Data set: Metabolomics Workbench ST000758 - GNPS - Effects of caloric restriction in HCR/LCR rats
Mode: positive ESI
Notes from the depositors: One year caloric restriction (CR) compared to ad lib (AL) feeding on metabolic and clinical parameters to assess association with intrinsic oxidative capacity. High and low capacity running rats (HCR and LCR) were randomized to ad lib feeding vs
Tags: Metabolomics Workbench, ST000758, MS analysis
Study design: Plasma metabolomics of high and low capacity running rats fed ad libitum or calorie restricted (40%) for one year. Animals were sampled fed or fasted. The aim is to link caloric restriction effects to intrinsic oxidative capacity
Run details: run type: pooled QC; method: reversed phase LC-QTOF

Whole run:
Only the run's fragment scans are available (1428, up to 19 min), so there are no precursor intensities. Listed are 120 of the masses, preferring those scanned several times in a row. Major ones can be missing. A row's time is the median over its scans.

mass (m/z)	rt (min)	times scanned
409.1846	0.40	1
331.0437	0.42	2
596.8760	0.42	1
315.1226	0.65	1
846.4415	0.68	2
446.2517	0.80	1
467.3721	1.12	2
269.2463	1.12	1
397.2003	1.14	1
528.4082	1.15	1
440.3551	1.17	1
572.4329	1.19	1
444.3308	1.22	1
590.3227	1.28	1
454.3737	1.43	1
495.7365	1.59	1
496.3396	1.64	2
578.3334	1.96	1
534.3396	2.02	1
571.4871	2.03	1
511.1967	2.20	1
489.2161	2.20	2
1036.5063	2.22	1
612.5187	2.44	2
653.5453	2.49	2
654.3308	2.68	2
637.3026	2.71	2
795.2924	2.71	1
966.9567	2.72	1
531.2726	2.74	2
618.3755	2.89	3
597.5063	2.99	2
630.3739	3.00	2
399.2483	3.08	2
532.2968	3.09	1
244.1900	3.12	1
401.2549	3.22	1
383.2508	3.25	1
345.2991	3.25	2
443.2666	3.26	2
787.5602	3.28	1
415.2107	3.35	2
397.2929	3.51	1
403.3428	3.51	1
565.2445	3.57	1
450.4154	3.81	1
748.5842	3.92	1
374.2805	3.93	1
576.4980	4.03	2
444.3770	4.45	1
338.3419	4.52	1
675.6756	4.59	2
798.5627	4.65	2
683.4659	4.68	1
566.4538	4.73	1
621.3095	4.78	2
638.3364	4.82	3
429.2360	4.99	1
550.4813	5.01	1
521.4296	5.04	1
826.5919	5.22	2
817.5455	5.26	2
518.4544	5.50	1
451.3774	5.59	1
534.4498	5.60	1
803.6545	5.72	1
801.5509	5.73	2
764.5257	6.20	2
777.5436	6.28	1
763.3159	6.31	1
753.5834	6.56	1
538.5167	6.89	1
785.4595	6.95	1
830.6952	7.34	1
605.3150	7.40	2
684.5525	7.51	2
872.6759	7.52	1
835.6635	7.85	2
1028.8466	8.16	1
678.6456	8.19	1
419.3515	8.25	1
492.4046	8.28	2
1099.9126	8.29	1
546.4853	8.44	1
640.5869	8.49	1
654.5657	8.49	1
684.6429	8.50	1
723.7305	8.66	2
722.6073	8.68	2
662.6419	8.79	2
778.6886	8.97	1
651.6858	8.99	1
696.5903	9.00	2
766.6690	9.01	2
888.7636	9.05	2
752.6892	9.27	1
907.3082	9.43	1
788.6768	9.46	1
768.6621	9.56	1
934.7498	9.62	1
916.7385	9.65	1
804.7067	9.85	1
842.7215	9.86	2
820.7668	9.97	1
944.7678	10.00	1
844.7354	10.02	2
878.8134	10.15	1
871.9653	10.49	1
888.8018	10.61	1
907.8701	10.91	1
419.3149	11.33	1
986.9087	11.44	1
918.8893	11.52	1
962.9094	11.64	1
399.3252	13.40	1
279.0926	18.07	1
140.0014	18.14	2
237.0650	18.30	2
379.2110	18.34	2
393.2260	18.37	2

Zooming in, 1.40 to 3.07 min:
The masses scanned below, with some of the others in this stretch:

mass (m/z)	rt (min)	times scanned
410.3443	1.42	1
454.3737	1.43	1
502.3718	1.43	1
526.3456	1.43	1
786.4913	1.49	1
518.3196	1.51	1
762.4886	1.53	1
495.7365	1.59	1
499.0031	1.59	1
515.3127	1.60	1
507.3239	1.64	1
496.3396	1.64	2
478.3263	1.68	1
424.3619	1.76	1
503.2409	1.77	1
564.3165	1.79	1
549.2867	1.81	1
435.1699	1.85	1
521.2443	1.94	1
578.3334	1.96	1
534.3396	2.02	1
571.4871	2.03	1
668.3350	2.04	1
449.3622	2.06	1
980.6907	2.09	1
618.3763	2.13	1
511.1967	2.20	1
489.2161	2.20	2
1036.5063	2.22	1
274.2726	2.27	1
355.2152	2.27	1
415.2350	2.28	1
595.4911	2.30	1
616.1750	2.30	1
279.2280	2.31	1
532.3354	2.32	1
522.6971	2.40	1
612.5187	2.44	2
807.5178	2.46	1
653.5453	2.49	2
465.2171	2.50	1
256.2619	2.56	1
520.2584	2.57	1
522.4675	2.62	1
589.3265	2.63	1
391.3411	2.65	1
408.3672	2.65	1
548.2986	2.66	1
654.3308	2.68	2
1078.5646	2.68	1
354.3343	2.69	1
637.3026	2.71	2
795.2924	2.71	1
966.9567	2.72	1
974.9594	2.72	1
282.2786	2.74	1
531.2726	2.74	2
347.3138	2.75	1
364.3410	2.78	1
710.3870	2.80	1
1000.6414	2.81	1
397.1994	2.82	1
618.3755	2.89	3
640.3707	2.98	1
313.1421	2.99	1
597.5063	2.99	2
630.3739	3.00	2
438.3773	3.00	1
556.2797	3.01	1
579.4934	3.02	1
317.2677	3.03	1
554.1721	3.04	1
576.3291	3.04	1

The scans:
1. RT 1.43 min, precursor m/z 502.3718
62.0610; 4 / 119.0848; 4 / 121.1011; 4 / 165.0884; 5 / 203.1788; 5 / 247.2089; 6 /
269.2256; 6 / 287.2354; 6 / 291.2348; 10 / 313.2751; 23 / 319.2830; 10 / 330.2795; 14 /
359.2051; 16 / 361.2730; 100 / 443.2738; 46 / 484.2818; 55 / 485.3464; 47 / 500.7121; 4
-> Ion formula probably C27H52NO7+. A better scan would help confirm this.

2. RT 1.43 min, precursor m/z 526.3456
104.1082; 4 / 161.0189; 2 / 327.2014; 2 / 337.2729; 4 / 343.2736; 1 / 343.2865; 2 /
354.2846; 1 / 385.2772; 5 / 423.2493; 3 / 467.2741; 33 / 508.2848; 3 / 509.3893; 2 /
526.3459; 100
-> Neutral losses: C3H9N to 467.2741. By mass alone: 104.1082 C5H14NO+. No confident formula. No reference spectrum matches.

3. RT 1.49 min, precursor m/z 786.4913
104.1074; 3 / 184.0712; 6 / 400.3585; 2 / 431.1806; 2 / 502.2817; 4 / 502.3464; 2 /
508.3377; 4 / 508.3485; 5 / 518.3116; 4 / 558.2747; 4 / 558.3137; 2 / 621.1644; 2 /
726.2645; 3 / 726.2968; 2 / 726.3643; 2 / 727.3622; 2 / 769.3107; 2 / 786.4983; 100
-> Ion formula probably C41H73NO11P+.

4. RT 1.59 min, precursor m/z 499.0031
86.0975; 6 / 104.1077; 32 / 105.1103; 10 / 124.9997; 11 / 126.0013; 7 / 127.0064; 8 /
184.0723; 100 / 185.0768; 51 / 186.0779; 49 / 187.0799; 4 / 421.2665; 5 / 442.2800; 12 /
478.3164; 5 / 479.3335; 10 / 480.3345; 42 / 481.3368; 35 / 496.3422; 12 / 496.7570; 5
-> By mass alone: 104.1077 C5H14NO+, 86.0975 C5H12N+. No confident formula. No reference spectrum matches.

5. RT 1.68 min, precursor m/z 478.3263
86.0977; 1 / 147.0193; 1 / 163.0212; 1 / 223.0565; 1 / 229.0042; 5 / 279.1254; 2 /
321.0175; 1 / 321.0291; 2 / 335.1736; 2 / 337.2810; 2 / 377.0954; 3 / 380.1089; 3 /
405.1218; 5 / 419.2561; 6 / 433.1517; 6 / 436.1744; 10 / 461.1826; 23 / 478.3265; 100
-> Ion formula probably C24H49NO6P+. Another ion of the same compound would help confirm this.

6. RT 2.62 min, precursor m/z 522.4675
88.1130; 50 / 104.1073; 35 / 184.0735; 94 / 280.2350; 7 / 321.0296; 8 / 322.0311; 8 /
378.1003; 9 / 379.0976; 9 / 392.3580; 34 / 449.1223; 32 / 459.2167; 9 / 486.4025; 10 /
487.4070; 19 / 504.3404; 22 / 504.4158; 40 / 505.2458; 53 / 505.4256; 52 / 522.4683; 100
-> By mass alone: 104.1073 C5H14NO+, 88.1130 C5H14N+. No confident formula. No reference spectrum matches.

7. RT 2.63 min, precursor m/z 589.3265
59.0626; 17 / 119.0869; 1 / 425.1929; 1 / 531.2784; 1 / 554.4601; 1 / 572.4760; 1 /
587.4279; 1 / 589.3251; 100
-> Ion formula probably C35H45N2O6+. Another ion of the same compound would help confirm this.

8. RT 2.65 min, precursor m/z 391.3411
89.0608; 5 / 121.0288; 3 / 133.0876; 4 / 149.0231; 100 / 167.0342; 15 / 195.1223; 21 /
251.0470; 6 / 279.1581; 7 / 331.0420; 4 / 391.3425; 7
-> The ion is C22H47O5+. Another ion of the same compound would help confirm this.

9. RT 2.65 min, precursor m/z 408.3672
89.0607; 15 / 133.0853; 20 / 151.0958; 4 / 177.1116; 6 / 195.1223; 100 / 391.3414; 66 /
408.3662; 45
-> [M+NH4]+ of C22H46O5; a weak lead is 2-[2-[2-(2-tetradecoxyethoxy)ethoxy]ethoxy]ethanol, CCCCCCCCCCCCCCOCCOCCOCCOCCO or something close to it. Class: Organooxygen compounds.
Assigned peaks: 195.1223 C8H19O5+; 391.3414 C22H47O5+ (loss of NH3); 408.3662 C22H50NO5+ (precursor)

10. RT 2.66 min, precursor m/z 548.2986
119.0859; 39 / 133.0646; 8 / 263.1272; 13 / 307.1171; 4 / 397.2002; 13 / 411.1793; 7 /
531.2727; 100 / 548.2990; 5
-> Ion C33H42NO6+, likely [M+NH4]+ of C33H38O6; structure open.
Assigned peaks: 119.0859 C9H11+; 133.0646 C9H9O+; 263.1272 C15H19O4+; 307.1171 C16H19O6+; 397.2002 C24H29O5+ (loss of C9H13NO); 411.1793 C24H27O6+ (loss of C9H15N); 531.2727 C33H39O6+ (loss of NH3); 548.2990 C33H42NO6+ (precursor)

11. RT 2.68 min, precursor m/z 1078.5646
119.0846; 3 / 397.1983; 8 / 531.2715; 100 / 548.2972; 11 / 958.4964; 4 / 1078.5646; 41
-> Appears at about the same time as scan 10, and together they fit one molecule, C33H38O6, as [M+NH4]+ there and [2M+NH4]+ here. That would make the ion C66H80NO12+.

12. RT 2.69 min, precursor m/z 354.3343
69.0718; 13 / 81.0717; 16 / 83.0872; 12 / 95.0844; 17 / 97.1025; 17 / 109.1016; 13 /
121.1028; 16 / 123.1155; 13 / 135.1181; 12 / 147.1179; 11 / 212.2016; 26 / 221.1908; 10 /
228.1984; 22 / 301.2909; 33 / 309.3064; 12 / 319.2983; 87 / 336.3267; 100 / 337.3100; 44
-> Neutral losses: NH3 to 337.3100, H2O + NH3 to 319.2983. Candidate ion formulas, none certain: C22H44NO2+, score 0.91. The first would be C22H43NO2 as [M+H]+. Under C22H44NO2+: assigned ions: 337.3100 C22H41O2+, 336.3267 C22H42NO+, 319.2983 C22H39O+, 301.2909 C22H37+, 212.2016 C13H26NO+, 147.1179 C11H15+, 109.1016 C8H13+. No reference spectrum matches.

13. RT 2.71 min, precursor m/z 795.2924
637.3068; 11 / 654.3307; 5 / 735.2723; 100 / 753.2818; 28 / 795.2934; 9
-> Neutral losses: C2H2O to 753.2818, C2H4O2 to 735.2723. No confident formula. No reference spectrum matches.

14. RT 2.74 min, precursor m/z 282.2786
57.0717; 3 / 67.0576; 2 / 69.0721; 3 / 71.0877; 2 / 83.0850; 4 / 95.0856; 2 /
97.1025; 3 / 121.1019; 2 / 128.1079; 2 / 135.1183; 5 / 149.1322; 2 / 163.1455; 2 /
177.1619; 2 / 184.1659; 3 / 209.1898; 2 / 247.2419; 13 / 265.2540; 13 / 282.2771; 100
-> Neutral losses: NH3 to 265.2540, H2O + NH3 to 247.2419. By mass alone: 128.1079 C7H14NO+, 95.0856 C7H11+, 83.0850 C6H11+. No confident formula. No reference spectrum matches.

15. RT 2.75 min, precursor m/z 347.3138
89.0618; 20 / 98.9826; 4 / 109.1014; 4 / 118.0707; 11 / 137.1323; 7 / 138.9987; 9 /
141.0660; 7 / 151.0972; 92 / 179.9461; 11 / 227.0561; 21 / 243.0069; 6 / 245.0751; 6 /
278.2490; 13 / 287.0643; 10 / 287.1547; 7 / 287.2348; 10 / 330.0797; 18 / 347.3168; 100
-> Ion formula probably C20H43O4+.

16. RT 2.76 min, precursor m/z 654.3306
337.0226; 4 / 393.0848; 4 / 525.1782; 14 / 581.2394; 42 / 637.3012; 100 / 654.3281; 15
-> Ion formula probably C33H54NO8P2+.

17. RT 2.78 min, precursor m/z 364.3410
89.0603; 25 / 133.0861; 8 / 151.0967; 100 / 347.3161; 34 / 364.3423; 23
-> [M+NH4]+ of C20H42O4; probably 2-[2-(2-tetradecoxyethoxy)ethoxy]ethanol, CCCCCCCCCCCCCCOCCOCCOCCO or a near isomer. Class: Organooxygen compounds.
Assigned peaks: 151.0967 C6H15O4+; 347.3161 C20H43O4+ (loss of NH3); 364.3423 C20H46NO4+ (precursor)

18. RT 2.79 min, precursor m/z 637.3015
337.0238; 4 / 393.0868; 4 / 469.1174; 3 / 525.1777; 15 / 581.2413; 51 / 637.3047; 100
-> Ion formula probably C33H51O8P2+. Another ion of the same compound would help confirm this.
Assigned peaks: 337.0238 C11H15O8P2+; 393.0868 C15H23O8P2+; 469.1174 C21H27O8P2+ (loss of C12H24); 525.1777 C25H35O8P2+ (loss of C8H16); 581.2413 C29H43O8P2+ (loss of C4H8); 637.3047 C33H51O8P2+ (precursor)

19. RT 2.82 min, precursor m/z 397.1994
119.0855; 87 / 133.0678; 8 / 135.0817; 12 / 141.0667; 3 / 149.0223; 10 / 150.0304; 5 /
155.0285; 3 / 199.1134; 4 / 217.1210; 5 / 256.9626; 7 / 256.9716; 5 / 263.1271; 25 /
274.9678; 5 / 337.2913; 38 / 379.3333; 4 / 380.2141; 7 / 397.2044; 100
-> Ion C24H29O5+, likely [M+H]+ of C24H28O5; structure open. A better scan would help confirm this.
Assigned peaks: 119.0855 C9H11+; 263.1271 C15H19O4+ (loss of C9H10O); 397.2044 C24H29O5+ (precursor)

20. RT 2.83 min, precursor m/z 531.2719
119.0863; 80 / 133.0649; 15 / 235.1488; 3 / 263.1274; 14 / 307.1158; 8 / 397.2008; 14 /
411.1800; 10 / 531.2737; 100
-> Appears at about the same time as scan 10, and together they fit one molecule, C33H38O6, as [M+NH4]+ there and [M+H]+ here. That would make the ion C33H39O6+.
Assigned peaks: 119.0863 C9H11+; 133.0649 C9H9O+; 235.1488 C18H19+; 263.1274 C15H19O4+; 397.2008 C24H29O5+ (loss of C9H10O); 411.1800 C24H27O6+ (loss of C9H12); 531.2737 C33H39O6+ (precursor)

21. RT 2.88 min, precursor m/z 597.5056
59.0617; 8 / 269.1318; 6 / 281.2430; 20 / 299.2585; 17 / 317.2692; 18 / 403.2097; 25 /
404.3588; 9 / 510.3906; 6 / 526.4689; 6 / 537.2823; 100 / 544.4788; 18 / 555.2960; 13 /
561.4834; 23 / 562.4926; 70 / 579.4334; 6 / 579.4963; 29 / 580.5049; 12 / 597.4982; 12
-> Neutral losses: H2O to 579.4963, 2 H2O to 561.4834. No confident formula. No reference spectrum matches.

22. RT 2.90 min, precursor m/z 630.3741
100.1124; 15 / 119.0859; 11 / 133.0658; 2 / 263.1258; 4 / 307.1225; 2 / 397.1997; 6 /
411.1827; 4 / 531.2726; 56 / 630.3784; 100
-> By mass alone: 119.0859 C9H11+, 100.1124 C6H14N+. No confident formula. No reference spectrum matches.

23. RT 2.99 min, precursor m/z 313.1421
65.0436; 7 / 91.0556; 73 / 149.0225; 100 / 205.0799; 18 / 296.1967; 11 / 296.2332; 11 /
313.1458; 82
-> The ion is C19H21O4+. A better scan would help confirm this.

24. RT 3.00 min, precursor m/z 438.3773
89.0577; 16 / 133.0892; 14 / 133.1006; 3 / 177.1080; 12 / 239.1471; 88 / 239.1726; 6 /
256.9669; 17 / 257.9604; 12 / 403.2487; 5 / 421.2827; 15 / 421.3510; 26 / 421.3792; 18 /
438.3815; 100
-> The ion is C23H52NO6+. A better scan would help confirm this.

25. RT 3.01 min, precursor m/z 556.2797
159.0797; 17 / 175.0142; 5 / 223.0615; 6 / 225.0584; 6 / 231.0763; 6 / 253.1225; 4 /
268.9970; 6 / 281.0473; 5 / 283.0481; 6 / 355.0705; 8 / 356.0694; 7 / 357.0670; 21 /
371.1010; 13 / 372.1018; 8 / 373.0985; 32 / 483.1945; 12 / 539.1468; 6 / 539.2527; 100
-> Neutral losses: NH3 to 539.2527. Candidate ion formulas, none certain: C30H39FN3O6+, score 0.35. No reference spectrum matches.

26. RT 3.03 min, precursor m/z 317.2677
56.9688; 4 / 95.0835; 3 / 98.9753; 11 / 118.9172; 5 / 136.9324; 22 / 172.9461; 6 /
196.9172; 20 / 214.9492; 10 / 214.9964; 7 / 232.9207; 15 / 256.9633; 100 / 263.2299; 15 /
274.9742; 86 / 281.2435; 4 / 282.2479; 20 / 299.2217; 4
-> Ion C18H37O4+, likely [M+H]+ of C18H36O4; structure open. Much of the strong signal is not assigned to this ion.

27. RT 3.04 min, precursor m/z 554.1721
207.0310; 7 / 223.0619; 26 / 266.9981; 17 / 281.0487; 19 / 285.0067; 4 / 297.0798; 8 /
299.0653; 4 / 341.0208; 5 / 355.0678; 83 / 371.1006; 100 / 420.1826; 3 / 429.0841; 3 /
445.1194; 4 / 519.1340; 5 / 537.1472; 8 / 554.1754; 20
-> Candidate ion formulas, none certain: C31H28N3O5S+, score 0.08. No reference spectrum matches.

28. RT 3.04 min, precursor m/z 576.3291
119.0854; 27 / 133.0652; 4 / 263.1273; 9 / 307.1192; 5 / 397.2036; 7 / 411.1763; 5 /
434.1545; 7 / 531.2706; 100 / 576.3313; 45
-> Neutral losses: C2H7N to 531.2706. By mass alone: 119.0854 C9H11+. No confident formula. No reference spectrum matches.

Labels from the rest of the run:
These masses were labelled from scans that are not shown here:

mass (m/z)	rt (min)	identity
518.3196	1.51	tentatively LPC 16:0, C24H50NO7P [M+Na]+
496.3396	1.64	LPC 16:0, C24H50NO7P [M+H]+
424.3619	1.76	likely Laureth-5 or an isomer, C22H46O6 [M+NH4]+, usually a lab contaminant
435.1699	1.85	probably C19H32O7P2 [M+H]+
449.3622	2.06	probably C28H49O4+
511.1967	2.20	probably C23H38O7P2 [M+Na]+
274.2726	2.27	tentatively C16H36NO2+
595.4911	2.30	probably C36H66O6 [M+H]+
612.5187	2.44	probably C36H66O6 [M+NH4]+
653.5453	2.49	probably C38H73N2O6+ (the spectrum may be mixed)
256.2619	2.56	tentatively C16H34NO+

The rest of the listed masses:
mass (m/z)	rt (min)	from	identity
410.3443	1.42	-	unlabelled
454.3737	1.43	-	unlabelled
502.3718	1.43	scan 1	tentatively C27H52NO7+
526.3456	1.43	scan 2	unlabelled
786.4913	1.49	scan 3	tentatively C41H73NO11P+
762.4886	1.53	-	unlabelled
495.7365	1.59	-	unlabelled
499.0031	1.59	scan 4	unlabelled
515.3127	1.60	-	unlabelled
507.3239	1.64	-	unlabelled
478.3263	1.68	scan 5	tentatively C24H49NO6P+
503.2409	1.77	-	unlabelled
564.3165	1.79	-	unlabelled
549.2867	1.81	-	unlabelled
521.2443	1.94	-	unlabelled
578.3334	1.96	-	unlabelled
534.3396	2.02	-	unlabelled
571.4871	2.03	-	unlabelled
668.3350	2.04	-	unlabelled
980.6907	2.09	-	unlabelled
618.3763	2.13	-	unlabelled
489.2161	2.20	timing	probably [M+H]+ of the molecule that gives 511.1967 (C23H38O7P2)
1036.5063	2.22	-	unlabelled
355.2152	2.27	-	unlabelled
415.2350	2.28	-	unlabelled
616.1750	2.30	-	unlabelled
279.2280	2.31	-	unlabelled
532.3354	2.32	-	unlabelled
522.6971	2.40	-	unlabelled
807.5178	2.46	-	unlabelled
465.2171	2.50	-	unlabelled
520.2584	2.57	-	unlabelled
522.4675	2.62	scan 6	unlabelled
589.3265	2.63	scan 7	tentatively C35H45N2O6+
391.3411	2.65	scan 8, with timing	probably [M+H]+ of the molecule that gives 408.3672 (C22H46O5), usually a lab contaminant
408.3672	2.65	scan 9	tentatively 2-[2-[2-(2-tetradecoxyethoxy)ethoxy]ethoxy]ethanol or an isomer, C22H46O5 [M+NH4]+, usually a lab contaminant
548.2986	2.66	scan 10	probably C33H38O6 [M+NH4]+
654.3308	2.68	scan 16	tentatively C33H54NO8P2+
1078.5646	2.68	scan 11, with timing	probably [2M+NH4]+ of the molecule that gives 548.2986 (C33H38O6)
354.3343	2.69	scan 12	unlabelled
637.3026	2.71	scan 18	tentatively C33H51O8P2+
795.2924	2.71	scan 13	unlabelled
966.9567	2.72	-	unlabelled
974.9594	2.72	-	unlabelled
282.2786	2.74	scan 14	unlabelled
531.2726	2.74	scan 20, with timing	probably [M+H]+ of the molecule that gives 548.2986 (C33H38O6)
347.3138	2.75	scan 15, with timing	probably [M+H]+ of the molecule that gives 364.3410 (likely 2-[2-(2-tetradecoxyethoxy)ethoxy]ethanol or an isomer), usually a lab contaminant
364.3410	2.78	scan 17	likely 2-[2-(2-tetradecoxyethoxy)ethoxy]ethanol or an isomer, C20H42O4 [M+NH4]+, usually a lab contaminant
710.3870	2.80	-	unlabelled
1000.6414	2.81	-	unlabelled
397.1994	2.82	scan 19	probably C24H28O5 [M+H]+
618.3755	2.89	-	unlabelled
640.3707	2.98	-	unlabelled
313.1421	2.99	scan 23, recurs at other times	probably C19H21O4+ (perhaps background, or a peak's tail)
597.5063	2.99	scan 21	unlabelled
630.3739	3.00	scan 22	unlabelled
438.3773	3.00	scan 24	probably C23H52NO6+
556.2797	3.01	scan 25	unlabelled
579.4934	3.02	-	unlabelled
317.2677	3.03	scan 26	probably C18H36O4 [M+H]+ (the spectrum may be mixed)
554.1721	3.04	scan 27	unlabelled
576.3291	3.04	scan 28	unlabelled

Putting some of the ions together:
- At 2.20 min, 2 masses probably come from one molecule, C23H38O7P2: 511.1967 [M+Na]+ and 489.2161 [M+H]+.
- At 2.65 min, 2 masses probably come from one molecule, tentatively 2-[2-[2-(2-tetradecoxyethoxy)ethoxy]ethoxy]ethanol or an isomer (C22H46O5), usually a lab contaminant: 408.3672 [M+NH4]+ and 391.3411 [M+H]+.
- At 2.66 min, 3 masses probably come from one molecule, C33H38O6: 548.2986 [M+NH4]+, 531.2726 [M+H]+ and 1078.5646 [2M+NH4]+.
- At 2.78 min, 2 masses probably come from one molecule, likely 2-[2-(2-tetradecoxyethoxy)ethoxy]ethanol or an isomer (C20H42O4), usually a lab contaminant: 364.3410 [M+NH4]+ and 347.3138 [M+H]+.